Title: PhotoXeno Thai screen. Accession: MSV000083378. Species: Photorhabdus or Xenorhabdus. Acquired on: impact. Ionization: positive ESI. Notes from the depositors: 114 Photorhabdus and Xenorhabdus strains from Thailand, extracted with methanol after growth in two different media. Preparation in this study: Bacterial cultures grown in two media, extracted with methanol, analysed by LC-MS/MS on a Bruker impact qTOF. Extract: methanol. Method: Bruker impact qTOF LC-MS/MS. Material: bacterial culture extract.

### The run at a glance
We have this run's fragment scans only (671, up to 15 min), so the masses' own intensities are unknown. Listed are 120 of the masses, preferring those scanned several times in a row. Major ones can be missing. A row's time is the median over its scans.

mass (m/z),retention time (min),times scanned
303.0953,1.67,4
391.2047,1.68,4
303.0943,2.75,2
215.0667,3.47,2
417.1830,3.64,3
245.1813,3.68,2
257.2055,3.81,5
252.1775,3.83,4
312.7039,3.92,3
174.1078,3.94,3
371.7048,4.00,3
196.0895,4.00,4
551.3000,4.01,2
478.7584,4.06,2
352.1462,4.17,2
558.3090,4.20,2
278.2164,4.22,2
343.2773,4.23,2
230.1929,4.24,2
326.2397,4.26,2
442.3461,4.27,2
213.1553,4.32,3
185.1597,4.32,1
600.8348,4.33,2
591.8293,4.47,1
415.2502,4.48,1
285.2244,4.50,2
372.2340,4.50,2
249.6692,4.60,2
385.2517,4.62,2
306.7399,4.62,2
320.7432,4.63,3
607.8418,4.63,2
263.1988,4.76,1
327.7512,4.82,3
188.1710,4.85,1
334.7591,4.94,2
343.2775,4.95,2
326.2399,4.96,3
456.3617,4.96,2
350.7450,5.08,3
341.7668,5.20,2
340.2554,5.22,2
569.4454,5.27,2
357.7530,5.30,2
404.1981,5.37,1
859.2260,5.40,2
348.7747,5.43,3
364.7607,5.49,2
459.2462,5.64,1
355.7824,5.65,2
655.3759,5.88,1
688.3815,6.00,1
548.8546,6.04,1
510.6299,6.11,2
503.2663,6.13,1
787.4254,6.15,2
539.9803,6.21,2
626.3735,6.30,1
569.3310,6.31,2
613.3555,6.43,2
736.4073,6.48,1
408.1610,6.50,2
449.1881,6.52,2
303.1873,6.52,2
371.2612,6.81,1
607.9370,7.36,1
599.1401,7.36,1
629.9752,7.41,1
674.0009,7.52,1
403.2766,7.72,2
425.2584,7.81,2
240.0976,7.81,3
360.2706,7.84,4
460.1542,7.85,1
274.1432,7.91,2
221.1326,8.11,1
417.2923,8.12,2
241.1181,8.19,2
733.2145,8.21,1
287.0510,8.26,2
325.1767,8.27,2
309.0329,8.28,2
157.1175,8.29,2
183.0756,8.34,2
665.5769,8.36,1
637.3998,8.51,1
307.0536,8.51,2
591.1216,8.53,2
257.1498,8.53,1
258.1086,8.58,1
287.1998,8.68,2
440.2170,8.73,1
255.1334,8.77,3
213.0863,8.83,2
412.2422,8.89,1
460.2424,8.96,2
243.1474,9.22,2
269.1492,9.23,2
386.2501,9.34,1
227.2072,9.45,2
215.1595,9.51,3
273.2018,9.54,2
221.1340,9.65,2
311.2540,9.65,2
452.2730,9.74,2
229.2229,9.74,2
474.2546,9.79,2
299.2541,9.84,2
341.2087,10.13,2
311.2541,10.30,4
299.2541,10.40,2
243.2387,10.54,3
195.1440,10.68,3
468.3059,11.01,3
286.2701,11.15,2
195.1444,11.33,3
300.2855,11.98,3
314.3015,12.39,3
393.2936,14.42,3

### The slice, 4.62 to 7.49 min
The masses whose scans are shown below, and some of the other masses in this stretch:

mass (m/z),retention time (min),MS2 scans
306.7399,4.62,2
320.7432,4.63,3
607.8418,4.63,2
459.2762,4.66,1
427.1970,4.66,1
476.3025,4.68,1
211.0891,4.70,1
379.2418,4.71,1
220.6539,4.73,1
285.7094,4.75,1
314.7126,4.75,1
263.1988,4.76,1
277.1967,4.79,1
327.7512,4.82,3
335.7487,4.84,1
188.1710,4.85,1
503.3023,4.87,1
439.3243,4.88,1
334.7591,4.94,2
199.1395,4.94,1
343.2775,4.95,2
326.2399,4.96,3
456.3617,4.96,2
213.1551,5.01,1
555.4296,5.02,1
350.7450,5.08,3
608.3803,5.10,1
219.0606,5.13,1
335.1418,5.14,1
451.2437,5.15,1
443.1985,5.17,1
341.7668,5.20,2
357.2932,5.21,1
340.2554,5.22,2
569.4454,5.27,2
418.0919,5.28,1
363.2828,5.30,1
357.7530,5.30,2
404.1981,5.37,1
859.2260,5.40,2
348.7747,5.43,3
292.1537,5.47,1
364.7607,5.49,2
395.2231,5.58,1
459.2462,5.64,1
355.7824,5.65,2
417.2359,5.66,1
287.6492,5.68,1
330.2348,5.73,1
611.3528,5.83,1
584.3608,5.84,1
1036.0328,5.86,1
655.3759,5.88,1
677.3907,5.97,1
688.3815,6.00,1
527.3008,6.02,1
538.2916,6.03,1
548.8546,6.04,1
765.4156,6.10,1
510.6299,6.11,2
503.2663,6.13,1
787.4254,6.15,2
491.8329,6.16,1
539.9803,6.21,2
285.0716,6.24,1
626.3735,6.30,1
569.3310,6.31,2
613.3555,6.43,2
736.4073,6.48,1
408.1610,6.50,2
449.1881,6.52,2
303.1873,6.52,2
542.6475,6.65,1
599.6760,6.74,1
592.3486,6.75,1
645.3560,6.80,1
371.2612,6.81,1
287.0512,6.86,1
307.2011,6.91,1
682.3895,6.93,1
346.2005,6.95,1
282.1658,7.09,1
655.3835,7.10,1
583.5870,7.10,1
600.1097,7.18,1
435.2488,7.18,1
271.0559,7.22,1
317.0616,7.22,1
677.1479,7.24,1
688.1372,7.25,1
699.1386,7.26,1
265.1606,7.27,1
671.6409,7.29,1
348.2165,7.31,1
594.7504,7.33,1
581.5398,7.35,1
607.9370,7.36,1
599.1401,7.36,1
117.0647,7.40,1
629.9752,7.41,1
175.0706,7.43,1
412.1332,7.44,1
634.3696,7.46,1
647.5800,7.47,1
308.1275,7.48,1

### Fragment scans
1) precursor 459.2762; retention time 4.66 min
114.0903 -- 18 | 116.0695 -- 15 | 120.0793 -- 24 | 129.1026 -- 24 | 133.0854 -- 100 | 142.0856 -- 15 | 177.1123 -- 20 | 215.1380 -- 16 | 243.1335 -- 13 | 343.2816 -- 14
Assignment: By mass alone: 116.0695 C5H10NO2+. No formula scored well. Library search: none.

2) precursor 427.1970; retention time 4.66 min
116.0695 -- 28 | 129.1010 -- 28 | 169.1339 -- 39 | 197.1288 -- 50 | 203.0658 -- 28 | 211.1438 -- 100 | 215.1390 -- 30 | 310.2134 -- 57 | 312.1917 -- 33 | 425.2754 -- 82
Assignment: By mass alone: 116.0695 C5H10NO2+. No formula scored well. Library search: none.

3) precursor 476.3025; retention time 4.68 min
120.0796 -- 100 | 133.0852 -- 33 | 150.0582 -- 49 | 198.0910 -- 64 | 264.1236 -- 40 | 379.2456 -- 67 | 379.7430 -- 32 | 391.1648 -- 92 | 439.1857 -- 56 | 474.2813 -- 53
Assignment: The ion is C20H46NO11+. This scan alone may not settle the call.

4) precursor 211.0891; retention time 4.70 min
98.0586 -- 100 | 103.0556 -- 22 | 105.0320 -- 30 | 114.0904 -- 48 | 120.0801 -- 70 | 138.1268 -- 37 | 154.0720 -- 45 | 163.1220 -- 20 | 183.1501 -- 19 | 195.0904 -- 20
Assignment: No formula scored well. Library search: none.

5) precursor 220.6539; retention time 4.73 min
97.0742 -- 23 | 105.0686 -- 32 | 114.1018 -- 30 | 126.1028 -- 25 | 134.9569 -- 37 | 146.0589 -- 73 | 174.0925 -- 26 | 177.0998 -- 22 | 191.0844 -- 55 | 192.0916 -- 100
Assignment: No formula scored well. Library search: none.

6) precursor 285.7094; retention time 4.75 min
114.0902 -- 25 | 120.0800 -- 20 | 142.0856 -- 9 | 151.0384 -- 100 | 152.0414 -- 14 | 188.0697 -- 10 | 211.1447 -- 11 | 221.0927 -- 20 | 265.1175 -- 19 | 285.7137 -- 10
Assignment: No formula scored well. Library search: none.

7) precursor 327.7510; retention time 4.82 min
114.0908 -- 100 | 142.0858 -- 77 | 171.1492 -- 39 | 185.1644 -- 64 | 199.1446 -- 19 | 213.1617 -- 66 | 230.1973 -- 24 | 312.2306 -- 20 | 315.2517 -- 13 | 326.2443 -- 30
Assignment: No formula scored well. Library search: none.

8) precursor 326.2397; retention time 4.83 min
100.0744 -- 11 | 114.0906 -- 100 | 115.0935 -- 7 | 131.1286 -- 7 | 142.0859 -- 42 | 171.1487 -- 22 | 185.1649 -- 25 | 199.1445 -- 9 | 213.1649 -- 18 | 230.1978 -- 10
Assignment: By mass alone: 131.1286 C5H15N4+. Ranked ion formulas (unconfirmed): C17H32N3O3+ 0.10. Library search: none.

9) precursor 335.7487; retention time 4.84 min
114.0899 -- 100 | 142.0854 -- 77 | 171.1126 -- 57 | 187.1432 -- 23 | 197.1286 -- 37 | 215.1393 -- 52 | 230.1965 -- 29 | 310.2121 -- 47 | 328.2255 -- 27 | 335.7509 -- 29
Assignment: No formula scored well. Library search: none.

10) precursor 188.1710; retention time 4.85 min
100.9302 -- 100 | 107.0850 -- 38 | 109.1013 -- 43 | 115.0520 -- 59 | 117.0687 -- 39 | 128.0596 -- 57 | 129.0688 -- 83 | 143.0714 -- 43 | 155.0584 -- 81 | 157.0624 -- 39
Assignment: No formula scored well. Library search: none.

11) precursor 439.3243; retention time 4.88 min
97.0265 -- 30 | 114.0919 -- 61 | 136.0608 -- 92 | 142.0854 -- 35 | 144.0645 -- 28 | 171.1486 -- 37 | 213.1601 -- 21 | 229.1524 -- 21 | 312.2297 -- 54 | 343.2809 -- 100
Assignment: Ranked ion formulas (unconfirmed): C23H43N4O4+ 0.09. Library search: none.

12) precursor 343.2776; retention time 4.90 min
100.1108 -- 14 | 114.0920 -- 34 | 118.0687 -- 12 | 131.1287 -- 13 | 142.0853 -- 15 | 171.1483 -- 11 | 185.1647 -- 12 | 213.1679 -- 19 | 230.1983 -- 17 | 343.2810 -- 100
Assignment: Ion formula probably C16H35N6O2+. This scan alone may not settle the call. Estimated probability 0.73.
Annotated peaks:
- 343.2810 = C16H35N6O2+ precursor
- 230.1983 = C10H24N5O+
- 213.1679 = C10H21N4O+
- 185.1647 = C10H21N2O+
- 171.1483 = C9H19N2O+
- 142.0853 = C7H12NO2+
- 131.1287 = C5H15N4+
- 114.0920 = C6H12NO+
- 100.1108 = C6H14N+

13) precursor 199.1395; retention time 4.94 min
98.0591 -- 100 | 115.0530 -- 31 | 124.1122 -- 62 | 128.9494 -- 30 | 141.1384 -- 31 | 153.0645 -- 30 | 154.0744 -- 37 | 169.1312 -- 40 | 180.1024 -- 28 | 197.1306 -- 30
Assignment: By mass alone: 124.1122 C8H14N+. No formula scored well. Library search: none.

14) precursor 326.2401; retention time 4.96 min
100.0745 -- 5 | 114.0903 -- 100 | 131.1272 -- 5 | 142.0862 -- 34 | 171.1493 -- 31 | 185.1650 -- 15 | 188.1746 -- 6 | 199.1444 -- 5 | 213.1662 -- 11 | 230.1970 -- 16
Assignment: Ranked ion formulas (unconfirmed): C17H32N3O3+ 0.20. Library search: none.

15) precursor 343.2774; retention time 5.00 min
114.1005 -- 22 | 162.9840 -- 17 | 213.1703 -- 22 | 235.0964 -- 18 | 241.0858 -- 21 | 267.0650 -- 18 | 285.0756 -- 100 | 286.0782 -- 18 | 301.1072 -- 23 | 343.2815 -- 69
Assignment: Ion formula probably C16H35N6O2+. This scan alone may not settle the call. Some main peaks are unassigned, so the spectrum may be mixed.

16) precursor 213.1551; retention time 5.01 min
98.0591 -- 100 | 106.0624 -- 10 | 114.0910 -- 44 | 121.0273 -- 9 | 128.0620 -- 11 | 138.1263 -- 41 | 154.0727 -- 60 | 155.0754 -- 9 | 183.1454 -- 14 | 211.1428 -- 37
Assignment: Precursor loses CH2O to 183.1454. No formula scored well. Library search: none.

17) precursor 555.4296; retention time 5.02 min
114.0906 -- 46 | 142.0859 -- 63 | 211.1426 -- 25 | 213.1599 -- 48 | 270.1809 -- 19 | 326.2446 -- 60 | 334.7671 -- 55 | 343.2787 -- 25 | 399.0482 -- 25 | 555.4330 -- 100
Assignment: No formula scored well. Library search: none.

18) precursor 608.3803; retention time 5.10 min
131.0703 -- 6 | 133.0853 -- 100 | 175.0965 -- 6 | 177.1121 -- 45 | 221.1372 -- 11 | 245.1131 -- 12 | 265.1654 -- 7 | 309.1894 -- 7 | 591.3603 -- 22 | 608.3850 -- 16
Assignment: [M+NH4]+ of C26H54O14, probably HO-PEG13-OH, OCCOCCOCCOCCOCCOCCOCCOCCOCCOCCOCCOCCOCCO. Estimated probability 0.71. Likely class: Organooxygen compounds.
Candidates for C26H54O14 [M+NH4]+, with the chance of each:
- 71% HO-PEG13-OH, OCCOCCOCCOCCOCCOCCOCCOCCOCCOCCOCCOCCOCCO
- 29% none of these
Annotated peaks:
- 608.3850 = C26H58NO14+ precursor
- 591.3603 = C26H55O14+
- 309.1894 = C14H29O7+ (*CCOCCOCCOCCOCCOCCOCCO)
- 245.1131 = C15H17O3+
- 221.1372 = C10H21O5+ (*CCOCCOCCOCCOCCO)
- 177.1121 = C8H17O4+ (*CCOCCOCCOCCO)
- 175.0965 = C8H15O4+
- 133.0853 = C6H13O3+ (*CCOCCOCCO)
- 131.0703 = C6H11O3+

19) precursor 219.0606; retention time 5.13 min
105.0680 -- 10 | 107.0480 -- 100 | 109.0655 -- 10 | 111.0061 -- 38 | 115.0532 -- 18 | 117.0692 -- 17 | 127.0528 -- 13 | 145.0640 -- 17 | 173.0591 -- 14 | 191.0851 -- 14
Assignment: Ranked ion formulas (unconfirmed): C10H12NaO4+ 0.09. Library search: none.

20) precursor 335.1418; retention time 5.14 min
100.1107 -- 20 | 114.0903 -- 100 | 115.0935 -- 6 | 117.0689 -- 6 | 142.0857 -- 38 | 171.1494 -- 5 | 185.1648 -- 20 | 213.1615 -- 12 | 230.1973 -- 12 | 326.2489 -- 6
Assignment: [M+H]+ of C14H26N2O3S2; best candidate, uncertain: Lipoyllysine, NC(CCCCNC(=O)CCCCC1CCSS1)C(=O)O. This scan alone may not settle the call. Estimated probability 0.61.
Candidates for C14H26N2O3S2 [M+H]+, with the chance of each:
- 61% Lipoyllysine, NC(CCCCNC(=O)CCCCC1CCSS1)C(=O)O
- 39% none of these
Annotated peaks:
- 185.1648 = C10H21N2O+
- 171.1494 = C9H19N2O+
- 142.0857 = C7H12NO2+
- 117.0689 = C9H9+
- 114.0903 = C6H12NO+
- 100.1107 = C6H14N+

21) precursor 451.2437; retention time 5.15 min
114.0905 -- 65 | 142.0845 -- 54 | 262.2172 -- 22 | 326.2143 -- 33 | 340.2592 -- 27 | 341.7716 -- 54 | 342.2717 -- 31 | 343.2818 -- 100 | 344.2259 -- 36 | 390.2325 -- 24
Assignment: No formula scored well. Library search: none.

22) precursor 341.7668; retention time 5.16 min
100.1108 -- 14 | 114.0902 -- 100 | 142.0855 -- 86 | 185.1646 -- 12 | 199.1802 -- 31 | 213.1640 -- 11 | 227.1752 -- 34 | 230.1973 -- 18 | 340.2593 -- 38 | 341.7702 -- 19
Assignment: By mass alone: 100.1108 C6H14N+. No formula scored well. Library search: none.

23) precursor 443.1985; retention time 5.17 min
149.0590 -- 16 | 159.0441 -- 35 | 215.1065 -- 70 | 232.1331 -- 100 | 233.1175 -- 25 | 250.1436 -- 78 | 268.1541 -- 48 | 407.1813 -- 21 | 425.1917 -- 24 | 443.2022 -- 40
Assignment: [M+H]+ of C20H30N2O9, probably Amicoumacin B, CC(C)CC(NC(=O)C(O)C(O)C(N)CC(=O)O)C(O)Cc1cccc(O)c1C(=O)O. Estimated probability 0.74.
Candidates for C20H30N2O9 [M+H]+, with the chance of each:
- 74% Amicoumacin B, CC(C)CC(NC(=O)C(O)C(O)C(N)CC(=O)O)C(O)Cc1cccc(O)c1C(=O)O
- 26% none of these
Annotated peaks:
- 443.2022 = C20H31N2O9+ precursor
- 425.1917 = C20H29N2O8+
- 407.1813 = C20H27N2O7+
- 268.1541 = C14H22NO4+ (*NC(CC(C)C)C(O)Cc1cccc(O)c1C(=O)O)
- 250.1436 = C14H20NO3+
- 233.1175 = C14H17O3+
- 232.1331 = C14H18NO2+
- 215.1065 = C14H15O2+
- 159.0441 = C10H7O2+
- 149.0590 = C9H9O2+

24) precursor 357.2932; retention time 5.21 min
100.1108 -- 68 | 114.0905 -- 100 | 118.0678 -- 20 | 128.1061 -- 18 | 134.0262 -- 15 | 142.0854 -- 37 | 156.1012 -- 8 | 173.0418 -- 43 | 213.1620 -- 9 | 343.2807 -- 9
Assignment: By mass alone: 100.1108 C6H14N+. No formula scored well. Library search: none.

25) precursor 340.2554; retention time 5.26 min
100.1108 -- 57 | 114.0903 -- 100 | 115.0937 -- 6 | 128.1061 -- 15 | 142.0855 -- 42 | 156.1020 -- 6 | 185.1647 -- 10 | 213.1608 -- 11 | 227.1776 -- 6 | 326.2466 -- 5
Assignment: By mass alone: 100.1108 C6H14N+. Ranked ion formulas (unconfirmed): C18H34N3O3+ 0.17. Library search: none.

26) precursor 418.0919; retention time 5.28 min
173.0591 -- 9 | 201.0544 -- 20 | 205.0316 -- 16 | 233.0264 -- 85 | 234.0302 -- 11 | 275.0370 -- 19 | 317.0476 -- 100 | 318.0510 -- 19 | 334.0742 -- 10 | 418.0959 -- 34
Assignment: Ion formula probably C20H20NO7S+. Estimated probability 0.51.
Annotated peaks:
- 418.0959 = C20H20NO7S+ precursor
- 334.0742 = C16H16NO5S+
- 317.0476 = C16H13O5S+
- 275.0370 = C14H11O4S+
- 233.0264 = C12H9O3S+
- 173.0591 = C11H9O2+

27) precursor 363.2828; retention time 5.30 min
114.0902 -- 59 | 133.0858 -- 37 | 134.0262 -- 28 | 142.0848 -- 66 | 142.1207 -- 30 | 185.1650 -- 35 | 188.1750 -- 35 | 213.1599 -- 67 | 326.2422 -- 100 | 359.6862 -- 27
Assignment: No formula scored well. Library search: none.

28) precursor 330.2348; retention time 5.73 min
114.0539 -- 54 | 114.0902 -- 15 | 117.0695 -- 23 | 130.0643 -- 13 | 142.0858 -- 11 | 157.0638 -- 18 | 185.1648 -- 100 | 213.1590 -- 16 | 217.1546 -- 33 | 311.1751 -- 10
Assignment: Ion formula probably C16H32N3O4+. Estimated probability 0.58.
Candidates for C16H31N3O4 [M+H]+, with the chance of each:
- 32% Leu-Val-Val, CC(C)CC(N)C(=O)NC(C(=O)NC(C(=O)O)C(C)C)C(C)C
- 68% none of these
Annotated peaks:
- 217.1546 = C10H21N2O3+
- 213.1590 = C11H21N2O2+
- 185.1648 = C10H21N2O+
- 157.0638 = C11H9O+
- 142.0858 = C7H12NO2+
- 130.0643 = C9H8N+
- 117.0695 = C9H9+
- 114.0902 = C6H12NO+
- 114.0539 = C5H8NO2+

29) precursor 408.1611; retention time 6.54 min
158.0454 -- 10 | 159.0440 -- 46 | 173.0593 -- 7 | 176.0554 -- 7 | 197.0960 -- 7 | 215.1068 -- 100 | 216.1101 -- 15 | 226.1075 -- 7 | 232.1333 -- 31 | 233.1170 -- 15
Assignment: Ion C20H26NO8+, likely [M+H]+ of C20H25NO8; structure open. Estimated probability 0.98.
Candidates for C20H25NO8 [M+H]+, with the chance of each:
- 17% CC(C)CC(NC(=O)C(O)C1OC(=O)CC1O)C1Cc2cccc(O)c2C(=O)O1 (in silico)
- 83% none of these
Annotated peaks:
- 233.1170 = C14H17O3+
- 232.1333 = C14H18NO2+
- 226.1075 = C11H16NO4+
- 215.1068 = C14H15O2+
- 197.0960 = C14H13O+
- 176.0554 = C6H10NO5+
- 173.0593 = C11H9O2+
- 159.0440 = C10H7O2+
- 158.0454 = C6H8NO4+

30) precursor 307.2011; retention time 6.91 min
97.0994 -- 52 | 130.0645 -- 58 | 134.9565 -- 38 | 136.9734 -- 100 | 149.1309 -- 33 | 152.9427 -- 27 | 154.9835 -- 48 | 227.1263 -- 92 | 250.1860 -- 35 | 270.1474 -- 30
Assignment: By mass alone: 97.0994 C7H13+. No formula scored well. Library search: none.

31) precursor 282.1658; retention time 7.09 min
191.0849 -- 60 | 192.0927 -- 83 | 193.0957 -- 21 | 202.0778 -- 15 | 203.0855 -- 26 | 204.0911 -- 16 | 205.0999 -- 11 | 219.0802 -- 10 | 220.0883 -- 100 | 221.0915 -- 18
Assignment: The ion is C13H25NNaO4+. Another ion of the same compound would help confirm this. Some main peaks are unassigned, so the spectrum may be mixed.

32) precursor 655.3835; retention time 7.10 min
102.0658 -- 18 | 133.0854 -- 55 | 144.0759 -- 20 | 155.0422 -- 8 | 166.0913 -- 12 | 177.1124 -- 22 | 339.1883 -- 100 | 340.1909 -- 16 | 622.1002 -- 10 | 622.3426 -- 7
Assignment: Ion C30H56N4NaO10+, likely [2M+Na]+ of C15H28N2O5; structure open. Another ion of the same compound would help confirm this. Estimated probability 0.82.
Annotated peaks:
- 155.0422 = C4H8N2NaO3+
- 133.0854 = C6H13O3+
- 102.0658 = C3H8N3O+

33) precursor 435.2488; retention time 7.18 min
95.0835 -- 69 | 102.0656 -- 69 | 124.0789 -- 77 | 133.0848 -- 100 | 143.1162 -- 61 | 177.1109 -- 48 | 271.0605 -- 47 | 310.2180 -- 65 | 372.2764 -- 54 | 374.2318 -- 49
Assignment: No formula scored well. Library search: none.

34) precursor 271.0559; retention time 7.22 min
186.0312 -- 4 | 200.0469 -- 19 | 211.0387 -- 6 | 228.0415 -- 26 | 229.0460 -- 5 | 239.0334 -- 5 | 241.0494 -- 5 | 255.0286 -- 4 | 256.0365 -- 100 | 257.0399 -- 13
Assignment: Ranked ion formulas (unconfirmed): C15H11O5+ 0.27. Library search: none.

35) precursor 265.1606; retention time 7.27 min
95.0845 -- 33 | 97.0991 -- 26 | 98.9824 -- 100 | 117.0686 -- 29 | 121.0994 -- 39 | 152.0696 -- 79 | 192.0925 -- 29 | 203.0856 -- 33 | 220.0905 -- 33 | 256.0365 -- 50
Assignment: By mass alone: 97.0991 C7H13+. No formula scored well. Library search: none.

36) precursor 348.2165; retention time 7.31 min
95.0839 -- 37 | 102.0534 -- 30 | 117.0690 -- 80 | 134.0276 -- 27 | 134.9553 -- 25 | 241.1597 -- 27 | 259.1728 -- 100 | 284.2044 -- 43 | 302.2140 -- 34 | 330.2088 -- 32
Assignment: Ion C17H34NO4S+, likely [M+H]+ of C17H33NO4S; structure open. This scan alone may not settle the call. Estimated probability 0.83.
Candidates for C17H33NO4S [M+H]+, with the chance of each:
- 16% NC(CCSCCCCCCCCCCCCC(=O)O)C(=O)O (in silico)
- 84% none of these
Annotated peaks:
- 330.2088 = C17H32NO3S+
- 302.2140 = C16H32NO2S+
- 284.2044 = C16H30NOS+
- 259.1728 = C14H27O2S+
- 241.1597 = C14H25OS+
- 134.0276 = C4H8NO2S+
- 117.0690 = C9H9+
- 102.0534 = C4H8NO2+
- 95.0839 = C7H11+

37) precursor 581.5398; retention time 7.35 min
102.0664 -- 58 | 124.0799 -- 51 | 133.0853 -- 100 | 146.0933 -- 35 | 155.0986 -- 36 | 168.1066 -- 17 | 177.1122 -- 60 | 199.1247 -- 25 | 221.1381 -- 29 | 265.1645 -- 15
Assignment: Ranked ion formulas (unconfirmed): C37H73O4+ 0.13. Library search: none.

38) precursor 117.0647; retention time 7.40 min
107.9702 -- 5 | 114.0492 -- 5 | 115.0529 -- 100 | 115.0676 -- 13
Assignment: Ion C4H9N2O2+, likely [M+H]+ of C4H8N2O2; structure open. Some main peaks are unassigned, so the spectrum may be mixed.

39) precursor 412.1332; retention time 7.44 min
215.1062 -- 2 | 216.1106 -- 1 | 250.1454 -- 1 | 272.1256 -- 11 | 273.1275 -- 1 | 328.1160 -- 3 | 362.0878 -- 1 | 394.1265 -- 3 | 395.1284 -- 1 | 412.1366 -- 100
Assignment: [M+Na]+ of C20H23NO7; best candidate, uncertain: AI-77-F, CC(C)CC(NC(=O)C(O)C1C=CC(=O)O1)C1Cc2cccc(O)c2C(=O)O1. Estimated probability 0.59.
Candidates for C20H23NO7 [M+Na]+, with the chance of each:
- 59% AI-77-F, CC(C)CC(NC(=O)C(O)C1C=CC(=O)O1)C1Cc2cccc(O)c2C(=O)O1
- 3% CC(CO)CC(NC(=O)C(O)C1C=CC(=O)O1)C1Cc2ccccc2C(=O)O1 (in silico)
- 38% none of these
Annotated peaks:
- 412.1366 = C20H23NNaO7+ precursor
- 394.1265 = C20H21NNaO6+
- 215.1062 = C14H15O2+

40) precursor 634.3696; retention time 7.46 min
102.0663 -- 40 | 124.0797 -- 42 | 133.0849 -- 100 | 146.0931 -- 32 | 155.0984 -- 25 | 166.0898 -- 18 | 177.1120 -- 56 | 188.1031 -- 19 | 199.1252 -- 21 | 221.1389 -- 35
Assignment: Ion formula probably C34H53KN5O4+. Another ion of the same compound would help confirm this. Estimated probability 0.66.
Annotated peaks:
- 188.1031 = C7H14N3O3+
- 102.0663 = C3H8N3O+

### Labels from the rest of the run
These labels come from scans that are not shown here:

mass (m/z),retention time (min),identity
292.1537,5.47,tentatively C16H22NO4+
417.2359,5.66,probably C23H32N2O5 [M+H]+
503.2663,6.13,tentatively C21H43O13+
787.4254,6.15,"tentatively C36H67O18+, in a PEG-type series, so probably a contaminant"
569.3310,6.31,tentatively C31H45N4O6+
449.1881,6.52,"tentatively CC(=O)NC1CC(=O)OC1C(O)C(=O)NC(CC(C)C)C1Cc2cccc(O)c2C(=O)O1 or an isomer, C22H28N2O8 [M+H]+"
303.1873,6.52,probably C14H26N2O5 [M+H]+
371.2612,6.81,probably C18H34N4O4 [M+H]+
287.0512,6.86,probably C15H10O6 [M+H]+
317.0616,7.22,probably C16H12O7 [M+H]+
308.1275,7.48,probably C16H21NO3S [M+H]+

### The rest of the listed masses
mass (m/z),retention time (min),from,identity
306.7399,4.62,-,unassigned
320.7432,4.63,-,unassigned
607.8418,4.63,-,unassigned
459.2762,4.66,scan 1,unassigned
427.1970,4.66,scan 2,unassigned
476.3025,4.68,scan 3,probably C20H46NO11+
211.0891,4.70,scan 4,unassigned
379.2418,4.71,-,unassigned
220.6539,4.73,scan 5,unassigned
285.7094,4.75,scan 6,unassigned
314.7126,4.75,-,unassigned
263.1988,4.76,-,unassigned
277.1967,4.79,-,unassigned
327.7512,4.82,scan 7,unassigned
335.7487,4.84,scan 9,unassigned
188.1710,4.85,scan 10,unassigned
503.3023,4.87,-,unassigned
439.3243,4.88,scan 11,unassigned
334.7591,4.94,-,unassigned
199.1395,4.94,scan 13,unassigned
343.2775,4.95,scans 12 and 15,tentatively C16H35N6O2+
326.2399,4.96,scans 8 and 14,unassigned
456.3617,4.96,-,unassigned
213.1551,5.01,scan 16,unassigned
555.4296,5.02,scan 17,unassigned
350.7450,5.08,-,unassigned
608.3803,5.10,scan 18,"likely HO-PEG13-OH, C26H54O14 [M+NH4]+, usually a lab contaminant"
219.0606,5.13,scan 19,unassigned
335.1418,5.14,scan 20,"tentatively Lipoyllysine, C14H26N2O3S2 [M+H]+"
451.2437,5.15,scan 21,unassigned
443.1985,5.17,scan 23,"likely Amicoumacin B, C20H30N2O9 [M+H]+"
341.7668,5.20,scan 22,unassigned
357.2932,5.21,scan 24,unassigned
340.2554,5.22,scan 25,unassigned
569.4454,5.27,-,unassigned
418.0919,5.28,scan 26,tentatively C20H20NO7S+
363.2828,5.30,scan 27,unassigned
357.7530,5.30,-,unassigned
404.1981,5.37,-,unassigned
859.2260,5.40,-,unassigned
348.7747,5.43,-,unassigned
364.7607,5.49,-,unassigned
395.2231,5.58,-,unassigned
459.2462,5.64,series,"probably a PEG-type polymer or detergent, one of a series 44.026 Da apart in neutral mass"
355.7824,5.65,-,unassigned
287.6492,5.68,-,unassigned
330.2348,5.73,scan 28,tentatively C16H32N3O4+
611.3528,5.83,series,"probably a PEG-type polymer or detergent, one of a series 44.026 Da apart in neutral mass"
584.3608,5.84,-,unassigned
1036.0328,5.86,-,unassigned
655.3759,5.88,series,"probably a PEG-type polymer or detergent, one of a series 44.026 Da apart in neutral mass"
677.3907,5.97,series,"probably a PEG-type polymer or detergent, one of a series 44.026 Da apart in neutral mass"
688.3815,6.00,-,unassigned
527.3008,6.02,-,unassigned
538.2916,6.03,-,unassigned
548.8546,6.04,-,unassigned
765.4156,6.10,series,"probably a PEG-type polymer or detergent, one of a series 44.026 Da apart in neutral mass"
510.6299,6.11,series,"probably a PEG-type polymer or detergent, one of a series 44.026 Da apart in neutral mass"
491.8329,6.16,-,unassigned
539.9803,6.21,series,"probably a PEG-type polymer or detergent, one of a series 44.026 Da apart in neutral mass"
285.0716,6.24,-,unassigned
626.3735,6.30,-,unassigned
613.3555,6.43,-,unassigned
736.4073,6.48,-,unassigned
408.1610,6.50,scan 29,probably C20H25NO8 [M+H]+
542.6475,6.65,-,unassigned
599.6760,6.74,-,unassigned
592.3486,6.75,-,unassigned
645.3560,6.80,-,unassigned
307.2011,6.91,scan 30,unassigned
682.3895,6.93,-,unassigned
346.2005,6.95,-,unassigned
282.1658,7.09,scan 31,probably C13H25NNaO4+ (the spectrum may be mixed)
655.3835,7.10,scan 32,probably C15H28N2O5 [2M+Na]+
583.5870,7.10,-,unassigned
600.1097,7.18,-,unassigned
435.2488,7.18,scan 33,unassigned
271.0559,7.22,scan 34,unassigned
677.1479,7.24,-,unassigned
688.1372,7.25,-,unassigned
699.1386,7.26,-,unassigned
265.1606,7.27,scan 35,unassigned
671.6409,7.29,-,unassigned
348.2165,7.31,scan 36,probably C17H33NO4S [M+H]+
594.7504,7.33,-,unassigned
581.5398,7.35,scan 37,unassigned
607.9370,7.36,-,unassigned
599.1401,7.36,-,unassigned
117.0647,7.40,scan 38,probably C4H8N2O2 [M+H]+ (the spectrum may be mixed)
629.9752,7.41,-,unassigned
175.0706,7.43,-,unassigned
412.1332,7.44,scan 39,"tentatively AI-77-F, C20H23NO7 [M+Na]+"
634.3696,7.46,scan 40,tentatively C34H53KN5O4+
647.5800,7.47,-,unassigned